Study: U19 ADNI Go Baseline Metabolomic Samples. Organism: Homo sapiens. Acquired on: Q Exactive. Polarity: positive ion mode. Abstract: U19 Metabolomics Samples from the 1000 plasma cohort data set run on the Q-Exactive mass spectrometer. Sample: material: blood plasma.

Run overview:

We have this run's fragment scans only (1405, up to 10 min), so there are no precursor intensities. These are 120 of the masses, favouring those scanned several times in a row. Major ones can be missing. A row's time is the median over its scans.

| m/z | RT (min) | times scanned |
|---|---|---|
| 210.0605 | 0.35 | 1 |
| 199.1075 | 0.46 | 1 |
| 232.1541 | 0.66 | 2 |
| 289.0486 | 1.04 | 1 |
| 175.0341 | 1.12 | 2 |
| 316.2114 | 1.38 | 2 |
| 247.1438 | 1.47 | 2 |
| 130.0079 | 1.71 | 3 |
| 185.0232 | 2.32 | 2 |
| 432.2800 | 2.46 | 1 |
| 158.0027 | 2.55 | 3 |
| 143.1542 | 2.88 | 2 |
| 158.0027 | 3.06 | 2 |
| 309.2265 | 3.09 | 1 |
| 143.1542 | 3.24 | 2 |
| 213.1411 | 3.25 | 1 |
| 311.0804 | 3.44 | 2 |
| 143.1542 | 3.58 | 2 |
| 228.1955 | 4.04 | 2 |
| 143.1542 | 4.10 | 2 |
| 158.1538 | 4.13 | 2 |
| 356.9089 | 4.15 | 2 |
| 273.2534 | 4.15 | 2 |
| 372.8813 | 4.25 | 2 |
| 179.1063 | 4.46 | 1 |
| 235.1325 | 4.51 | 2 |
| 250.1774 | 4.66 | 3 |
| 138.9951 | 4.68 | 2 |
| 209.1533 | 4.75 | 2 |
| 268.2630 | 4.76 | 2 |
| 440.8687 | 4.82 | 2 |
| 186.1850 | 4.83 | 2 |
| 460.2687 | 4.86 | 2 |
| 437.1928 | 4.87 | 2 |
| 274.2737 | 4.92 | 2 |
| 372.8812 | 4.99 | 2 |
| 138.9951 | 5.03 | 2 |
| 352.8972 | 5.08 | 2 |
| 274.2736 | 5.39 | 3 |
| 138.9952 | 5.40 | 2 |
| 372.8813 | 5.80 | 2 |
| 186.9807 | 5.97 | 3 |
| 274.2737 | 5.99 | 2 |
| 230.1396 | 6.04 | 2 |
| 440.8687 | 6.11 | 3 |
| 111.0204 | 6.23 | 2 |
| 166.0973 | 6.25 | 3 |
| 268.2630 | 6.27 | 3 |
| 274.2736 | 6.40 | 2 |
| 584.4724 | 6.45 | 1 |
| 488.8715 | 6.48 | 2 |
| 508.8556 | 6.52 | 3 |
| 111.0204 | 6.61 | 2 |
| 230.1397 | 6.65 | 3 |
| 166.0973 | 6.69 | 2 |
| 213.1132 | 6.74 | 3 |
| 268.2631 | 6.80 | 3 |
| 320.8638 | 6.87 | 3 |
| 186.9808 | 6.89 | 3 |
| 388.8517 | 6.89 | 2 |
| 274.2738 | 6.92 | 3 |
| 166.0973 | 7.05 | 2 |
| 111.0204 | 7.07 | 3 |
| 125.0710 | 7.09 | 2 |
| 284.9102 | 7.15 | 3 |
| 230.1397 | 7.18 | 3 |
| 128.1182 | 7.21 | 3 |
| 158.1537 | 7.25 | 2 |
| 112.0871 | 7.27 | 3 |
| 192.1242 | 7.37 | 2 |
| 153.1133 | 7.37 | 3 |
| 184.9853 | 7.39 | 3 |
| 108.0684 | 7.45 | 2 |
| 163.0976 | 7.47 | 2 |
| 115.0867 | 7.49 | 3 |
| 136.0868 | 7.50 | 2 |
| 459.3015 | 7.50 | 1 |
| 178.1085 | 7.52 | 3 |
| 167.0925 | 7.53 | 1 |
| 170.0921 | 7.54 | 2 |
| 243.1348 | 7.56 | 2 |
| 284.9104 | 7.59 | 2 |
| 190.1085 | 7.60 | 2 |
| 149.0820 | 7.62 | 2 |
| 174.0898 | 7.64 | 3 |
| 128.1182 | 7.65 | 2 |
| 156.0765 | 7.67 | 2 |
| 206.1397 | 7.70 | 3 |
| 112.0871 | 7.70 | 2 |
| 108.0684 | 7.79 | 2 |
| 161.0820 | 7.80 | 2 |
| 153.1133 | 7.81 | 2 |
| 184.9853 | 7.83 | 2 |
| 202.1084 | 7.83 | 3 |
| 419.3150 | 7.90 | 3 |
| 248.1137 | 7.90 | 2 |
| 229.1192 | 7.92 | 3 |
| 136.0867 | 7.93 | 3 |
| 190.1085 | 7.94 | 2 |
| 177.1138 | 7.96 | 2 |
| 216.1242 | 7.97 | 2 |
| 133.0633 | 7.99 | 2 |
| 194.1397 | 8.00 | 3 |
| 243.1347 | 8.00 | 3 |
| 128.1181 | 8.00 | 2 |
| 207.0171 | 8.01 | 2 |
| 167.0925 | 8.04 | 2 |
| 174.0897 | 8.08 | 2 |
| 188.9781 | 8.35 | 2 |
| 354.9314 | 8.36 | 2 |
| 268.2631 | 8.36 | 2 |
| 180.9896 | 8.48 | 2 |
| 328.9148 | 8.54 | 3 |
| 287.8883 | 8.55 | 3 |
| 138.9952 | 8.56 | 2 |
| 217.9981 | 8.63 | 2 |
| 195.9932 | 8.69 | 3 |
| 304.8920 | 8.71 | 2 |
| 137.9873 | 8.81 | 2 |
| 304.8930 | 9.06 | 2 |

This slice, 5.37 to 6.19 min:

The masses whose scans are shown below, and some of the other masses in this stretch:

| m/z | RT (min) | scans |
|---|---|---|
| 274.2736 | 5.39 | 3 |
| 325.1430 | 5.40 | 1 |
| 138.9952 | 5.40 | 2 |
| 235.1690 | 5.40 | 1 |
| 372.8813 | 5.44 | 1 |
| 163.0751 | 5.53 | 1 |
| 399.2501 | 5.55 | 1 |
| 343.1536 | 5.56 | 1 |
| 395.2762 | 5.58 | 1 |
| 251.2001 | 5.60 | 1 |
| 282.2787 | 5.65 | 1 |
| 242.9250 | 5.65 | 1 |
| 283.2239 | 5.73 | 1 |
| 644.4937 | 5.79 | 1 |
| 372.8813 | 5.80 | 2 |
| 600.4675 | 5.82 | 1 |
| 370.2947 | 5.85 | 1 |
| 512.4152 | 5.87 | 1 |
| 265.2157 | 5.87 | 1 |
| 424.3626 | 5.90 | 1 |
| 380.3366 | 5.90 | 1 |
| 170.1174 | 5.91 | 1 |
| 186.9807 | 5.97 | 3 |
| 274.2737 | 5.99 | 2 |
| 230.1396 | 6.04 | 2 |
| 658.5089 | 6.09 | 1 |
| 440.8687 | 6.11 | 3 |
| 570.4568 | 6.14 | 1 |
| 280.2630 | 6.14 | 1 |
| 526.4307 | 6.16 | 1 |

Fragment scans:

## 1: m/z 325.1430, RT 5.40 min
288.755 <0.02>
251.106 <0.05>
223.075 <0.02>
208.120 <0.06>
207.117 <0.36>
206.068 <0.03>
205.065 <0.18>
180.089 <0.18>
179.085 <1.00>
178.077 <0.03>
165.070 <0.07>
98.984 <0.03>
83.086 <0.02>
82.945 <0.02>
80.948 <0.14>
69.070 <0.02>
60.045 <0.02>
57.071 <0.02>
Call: Likely formula C20H20O4 ([M+H]+, ion C20H21O4+). Confidence 0.97.
Peak assignments: 251.106: C17H15O2+ (C3H6O2 lost); 207.117: C16H15+ (C4H6O4 lost); 205.065: C15H9O+ (C5H12O3 lost); 179.085: C14H11+ (C6H10O4 lost); 165.070: C13H9+ (C7H12O4 lost)

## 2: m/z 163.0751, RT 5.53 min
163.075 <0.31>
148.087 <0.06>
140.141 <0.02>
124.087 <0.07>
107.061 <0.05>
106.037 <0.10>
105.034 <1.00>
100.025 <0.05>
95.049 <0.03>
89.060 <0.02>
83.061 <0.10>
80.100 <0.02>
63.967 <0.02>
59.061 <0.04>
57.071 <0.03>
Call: Ion formula C10H11O2+; adduct and structure open. May be an in-source fragment. Confidence 0.99.
Peak assignments: 163.075: precursor; 105.034: C7H5O+ (C3H6O lost)

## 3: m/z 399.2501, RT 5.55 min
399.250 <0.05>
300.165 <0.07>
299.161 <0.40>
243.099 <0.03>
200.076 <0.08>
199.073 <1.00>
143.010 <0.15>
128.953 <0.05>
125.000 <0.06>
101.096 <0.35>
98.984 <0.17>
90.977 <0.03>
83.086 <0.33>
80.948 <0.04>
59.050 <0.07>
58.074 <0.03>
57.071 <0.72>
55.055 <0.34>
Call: Best structure, with high confidence: Tri(butoxyethyl)phosphate, CCCCOCCOP(=O)(OCCOCCCC)OCCOCCCC (C18H39O7P, [M+H]+). Confidence 0.97. Class: Organic phosphoric acids and derivatives.
Structure candidates for C18H39O7P [M+H]+, most likely first: Tri(butoxyethyl)phosphate, CCCCOCCOP(=O)(OCCOCCCC)OCCOCCCC: 97%; something else: 3%
Peak assignments: 399.250: precursor; 299.161: C12H28O6P+ (C6H12O lost); 199.073: C6H16O5P+; 143.010: C2H8O5P+; 125.000: C2H6O4P+; 101.096: C6H13O+; 98.984: H4O4P+; 83.086: C6H11+; 59.050: C3H7O+; 57.071: C4H9+; 55.055: C4H7+

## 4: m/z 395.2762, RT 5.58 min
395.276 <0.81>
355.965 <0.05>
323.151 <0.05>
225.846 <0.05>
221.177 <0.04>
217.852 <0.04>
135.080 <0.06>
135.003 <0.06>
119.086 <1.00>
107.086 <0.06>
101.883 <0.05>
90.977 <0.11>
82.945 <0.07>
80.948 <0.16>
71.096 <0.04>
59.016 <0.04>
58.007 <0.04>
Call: Likely formula C21H40O5 ([M+Na]+, ion C21H40NaO5+). Another ion of the same compound would help confirm this. Confidence 0.92.
Peak assignments: 395.276: precursor; 135.080: C9H11O+; 119.086: C9H11+; 107.086: C8H11+

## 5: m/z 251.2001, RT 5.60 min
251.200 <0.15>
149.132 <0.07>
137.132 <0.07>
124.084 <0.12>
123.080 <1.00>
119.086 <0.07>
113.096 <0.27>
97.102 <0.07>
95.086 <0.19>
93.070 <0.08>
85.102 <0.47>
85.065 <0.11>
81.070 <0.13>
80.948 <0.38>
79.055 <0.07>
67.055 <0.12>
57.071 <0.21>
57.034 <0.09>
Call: Ion formula C16H27O2+; adduct and structure open. Confidence 0.98.
Peak assignments: 251.200: precursor; 149.132: C11H17+ (C5H10O2 lost); 137.132: C10H17+ (C6H10O2 lost); 123.080: C8H11O+ (C8H16O lost); 119.086: C9H11+ (C7H16O2 lost); 113.096: C7H13O+ (C9H14O lost); 97.102: C7H13+ (C9H14O2 lost); 95.086: C7H11+ (C9H16O2 lost); 93.070: C7H9+ (C9H18O2 lost); 85.102: C6H13+ (C10H14O2 lost); 85.065: C5H9O+ (C11H18O lost); 81.070: C6H9+ (C10H18O2 lost); 79.055: C6H7+ (C10H20O2 lost); 67.055: C5H7+ (C11H20O2 lost); 57.071: C4H9+ (C12H18O2 lost); 57.034: C3H5O+ (C13H22O lost)

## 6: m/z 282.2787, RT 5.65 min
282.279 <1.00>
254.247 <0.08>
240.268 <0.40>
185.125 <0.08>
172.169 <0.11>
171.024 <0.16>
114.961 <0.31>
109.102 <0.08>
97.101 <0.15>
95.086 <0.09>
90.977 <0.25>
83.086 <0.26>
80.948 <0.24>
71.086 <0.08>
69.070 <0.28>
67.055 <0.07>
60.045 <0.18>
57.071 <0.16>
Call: Ion formula C18H36NO+; adduct and structure open. Confidence 1.00.
Peak assignments: 282.279: precursor; 254.247: C16H32NO+ (C2H4 lost); 240.268: C16H34N+ (C2H2O lost); 172.169: C10H22NO+ (C8H14 lost); 109.102: C8H13+ (C10H23NO lost); 97.101: C7H13+ (C11H23NO lost); 95.086: C7H11+ (C11H25NO lost); 83.086: C6H11+ (C12H25NO lost); 71.086: C5H11+; 69.070: C5H9+; 67.055: C5H7+; 60.045: C2H6NO+; 57.071: C4H9+

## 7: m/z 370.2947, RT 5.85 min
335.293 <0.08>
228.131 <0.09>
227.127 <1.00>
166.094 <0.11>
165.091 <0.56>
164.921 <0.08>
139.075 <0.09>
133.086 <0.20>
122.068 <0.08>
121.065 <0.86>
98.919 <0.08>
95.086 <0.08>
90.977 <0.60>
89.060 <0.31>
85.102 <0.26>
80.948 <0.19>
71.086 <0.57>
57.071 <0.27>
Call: Likely formula C21H36O4 ([M+NH4]+, ion C21H40NO4+). Confidence 0.97. Class: Phenol ethers.
Peak assignments: 227.127: C12H19O4+ (C9H21N lost); 165.091: C10H13O2+; 139.075: C8H11O2+; 121.065: C8H9O+; 95.086: C7H11+; 85.102: C6H13+; 71.086: C5H11+; 57.071: C4H9+

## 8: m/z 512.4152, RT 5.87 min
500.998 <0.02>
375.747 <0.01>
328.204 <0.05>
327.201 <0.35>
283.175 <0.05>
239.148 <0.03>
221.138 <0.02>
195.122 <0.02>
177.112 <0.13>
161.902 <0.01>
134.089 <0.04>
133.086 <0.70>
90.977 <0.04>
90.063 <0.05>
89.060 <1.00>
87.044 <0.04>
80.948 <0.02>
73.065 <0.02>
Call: Likely formula C26H54O8 ([M+NH4]+, ion C26H58NO8+). Confidence 0.95. Class: Organooxygen compounds.
Peak assignments: 327.201: C14H31O8+ (C12H27N lost); 283.175: C12H27O7+; 177.112: C8H17O4+; 133.086: C6H13O3+; 89.060: C4H9O2+

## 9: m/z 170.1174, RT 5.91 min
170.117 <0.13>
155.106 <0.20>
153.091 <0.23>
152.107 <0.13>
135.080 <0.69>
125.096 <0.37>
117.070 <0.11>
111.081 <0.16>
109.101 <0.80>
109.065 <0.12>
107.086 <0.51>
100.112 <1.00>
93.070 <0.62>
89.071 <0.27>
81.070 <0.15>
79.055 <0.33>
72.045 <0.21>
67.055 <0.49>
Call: Ion formula probably C9H16NO2+. Confidence 0.87.
Peak assignments: 170.117: precursor; 153.091: C9H13O2+ (NH3 lost); 152.107: C9H14NO+ (H2O lost); 135.080: C9H11O+ (H2O + NH3 lost); 125.096: C8H13O+ (CH3NO lost); 117.070: C9H9+ (2 H2O + NH3 lost); 111.081: C7H11O+ (C2H5NO lost); 109.101: C8H13+ (CH3NO2 lost); 109.065: C7H9O+ (C2H7NO lost); 107.086: C8H11+ (CH5NO2 lost); 100.112: C6H14N+ (C3H2O2 lost); 93.070: C7H9+ (C2H7NO2 lost); 81.070: C6H9+ (C3H7NO2 lost); 79.055: C6H7+ (C3H9NO2 lost); 72.045: C3H6NO+ (C6H10O lost); 67.055: C5H7+ (C4H9NO2 lost)

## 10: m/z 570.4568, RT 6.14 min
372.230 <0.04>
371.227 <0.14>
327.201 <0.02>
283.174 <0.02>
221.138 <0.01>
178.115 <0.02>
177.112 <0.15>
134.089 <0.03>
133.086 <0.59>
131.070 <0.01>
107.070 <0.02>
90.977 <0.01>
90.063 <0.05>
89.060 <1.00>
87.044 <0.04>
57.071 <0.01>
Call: Likely formula C29H60O9 ([M+NH4]+, ion C29H64NO9+). Confidence 0.96. Class: Organooxygen compounds.
Structure candidates for C29H60O9 [M+NH4]+, most likely first: CCCCCCCCCCCC(C)OCCOCCOCCOCCOCCOCCOCCOCCO: 26%; CCCCCCCCCCCCCOCCOCCOCCOCCOCCOCCOCCOCCO: 14%; CCCCCCCCCCC(CC)OCCOCCOCCOCCOCCOCCOCCOCCO (in silico): 4%; CCCCCCC(CCCCCC)OCCOCCOCCOCCOCCOCCOCCOCCO (in silico): 3%; something else: 53%
Peak assignments: 371.227: C16H35O9+ (C13H29N lost); 177.112: C8H17O4+; 133.086: C6H13O3+; 89.060: C4H9O2+

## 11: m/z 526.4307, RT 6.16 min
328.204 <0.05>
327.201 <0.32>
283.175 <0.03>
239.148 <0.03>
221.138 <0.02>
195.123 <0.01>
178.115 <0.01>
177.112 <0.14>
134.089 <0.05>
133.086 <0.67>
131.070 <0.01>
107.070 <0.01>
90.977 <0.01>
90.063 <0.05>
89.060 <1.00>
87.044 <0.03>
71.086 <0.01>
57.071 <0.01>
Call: Likely formula C27H56O8 ([M+NH4]+, ion C27H60NO8+). Confidence 0.99.
Structure candidates for C27H56O8 [M+NH4]+, most likely first: CCCCCCCCCCCCCOCCOCCOCCOCCOCCOCCOCCO: 19%; CCCCCCCCCCCC(C)OCCOCCOCCOCCOCCOCCOCCO (in silico): 10%; something else: 71%
Peak assignments: 327.201: C14H31O8+ (C13H29N lost)

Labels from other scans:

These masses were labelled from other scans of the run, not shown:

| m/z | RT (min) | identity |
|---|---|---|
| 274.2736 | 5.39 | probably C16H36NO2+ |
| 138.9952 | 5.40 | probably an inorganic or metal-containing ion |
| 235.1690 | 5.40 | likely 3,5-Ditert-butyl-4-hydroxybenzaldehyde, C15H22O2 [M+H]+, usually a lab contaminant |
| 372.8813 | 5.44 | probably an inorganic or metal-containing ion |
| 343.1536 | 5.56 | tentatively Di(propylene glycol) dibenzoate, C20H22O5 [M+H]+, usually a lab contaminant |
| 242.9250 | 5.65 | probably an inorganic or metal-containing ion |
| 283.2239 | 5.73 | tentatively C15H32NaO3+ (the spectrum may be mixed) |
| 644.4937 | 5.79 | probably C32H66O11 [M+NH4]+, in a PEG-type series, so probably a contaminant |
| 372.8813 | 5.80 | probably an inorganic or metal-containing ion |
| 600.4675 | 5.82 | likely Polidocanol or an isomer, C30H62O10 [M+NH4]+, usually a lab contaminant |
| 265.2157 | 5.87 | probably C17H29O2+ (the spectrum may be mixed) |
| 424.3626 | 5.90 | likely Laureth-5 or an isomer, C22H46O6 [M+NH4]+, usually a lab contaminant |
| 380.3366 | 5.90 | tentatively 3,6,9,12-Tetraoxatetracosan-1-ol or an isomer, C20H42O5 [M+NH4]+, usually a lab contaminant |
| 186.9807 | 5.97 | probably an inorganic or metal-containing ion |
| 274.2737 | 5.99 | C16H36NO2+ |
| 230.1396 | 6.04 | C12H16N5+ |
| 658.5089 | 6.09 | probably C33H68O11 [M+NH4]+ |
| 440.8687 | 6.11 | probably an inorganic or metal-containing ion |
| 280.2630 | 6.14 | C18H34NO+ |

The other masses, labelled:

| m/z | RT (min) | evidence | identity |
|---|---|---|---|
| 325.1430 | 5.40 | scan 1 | probably C20H20O4 [M+H]+ |
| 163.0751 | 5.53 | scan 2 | C10H11O2+ |
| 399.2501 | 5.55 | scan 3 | Tri(butoxyethyl)phosphate, C18H39O7P [M+H]+, usually a lab contaminant |
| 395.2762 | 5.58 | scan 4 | probably C21H40O5 [M+Na]+ |
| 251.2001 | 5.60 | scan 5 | C16H27O2+ |
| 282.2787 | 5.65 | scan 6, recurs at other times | C18H36NO+ (perhaps background, or a peak's tail) |
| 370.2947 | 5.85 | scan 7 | probably C21H36O4 [M+NH4]+ |
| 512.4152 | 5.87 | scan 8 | probably C26H54O8 [M+NH4]+, in a PEG-type series, so probably a contaminant |
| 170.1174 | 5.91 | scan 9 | tentatively C9H16NO2+ |
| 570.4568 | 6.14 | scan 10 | probably C29H60O9 [M+NH4]+, in a PEG-type series, so probably a contaminant |
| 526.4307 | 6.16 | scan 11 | probably C27H56O8 [M+NH4]+, in a PEG-type series, so probably a contaminant |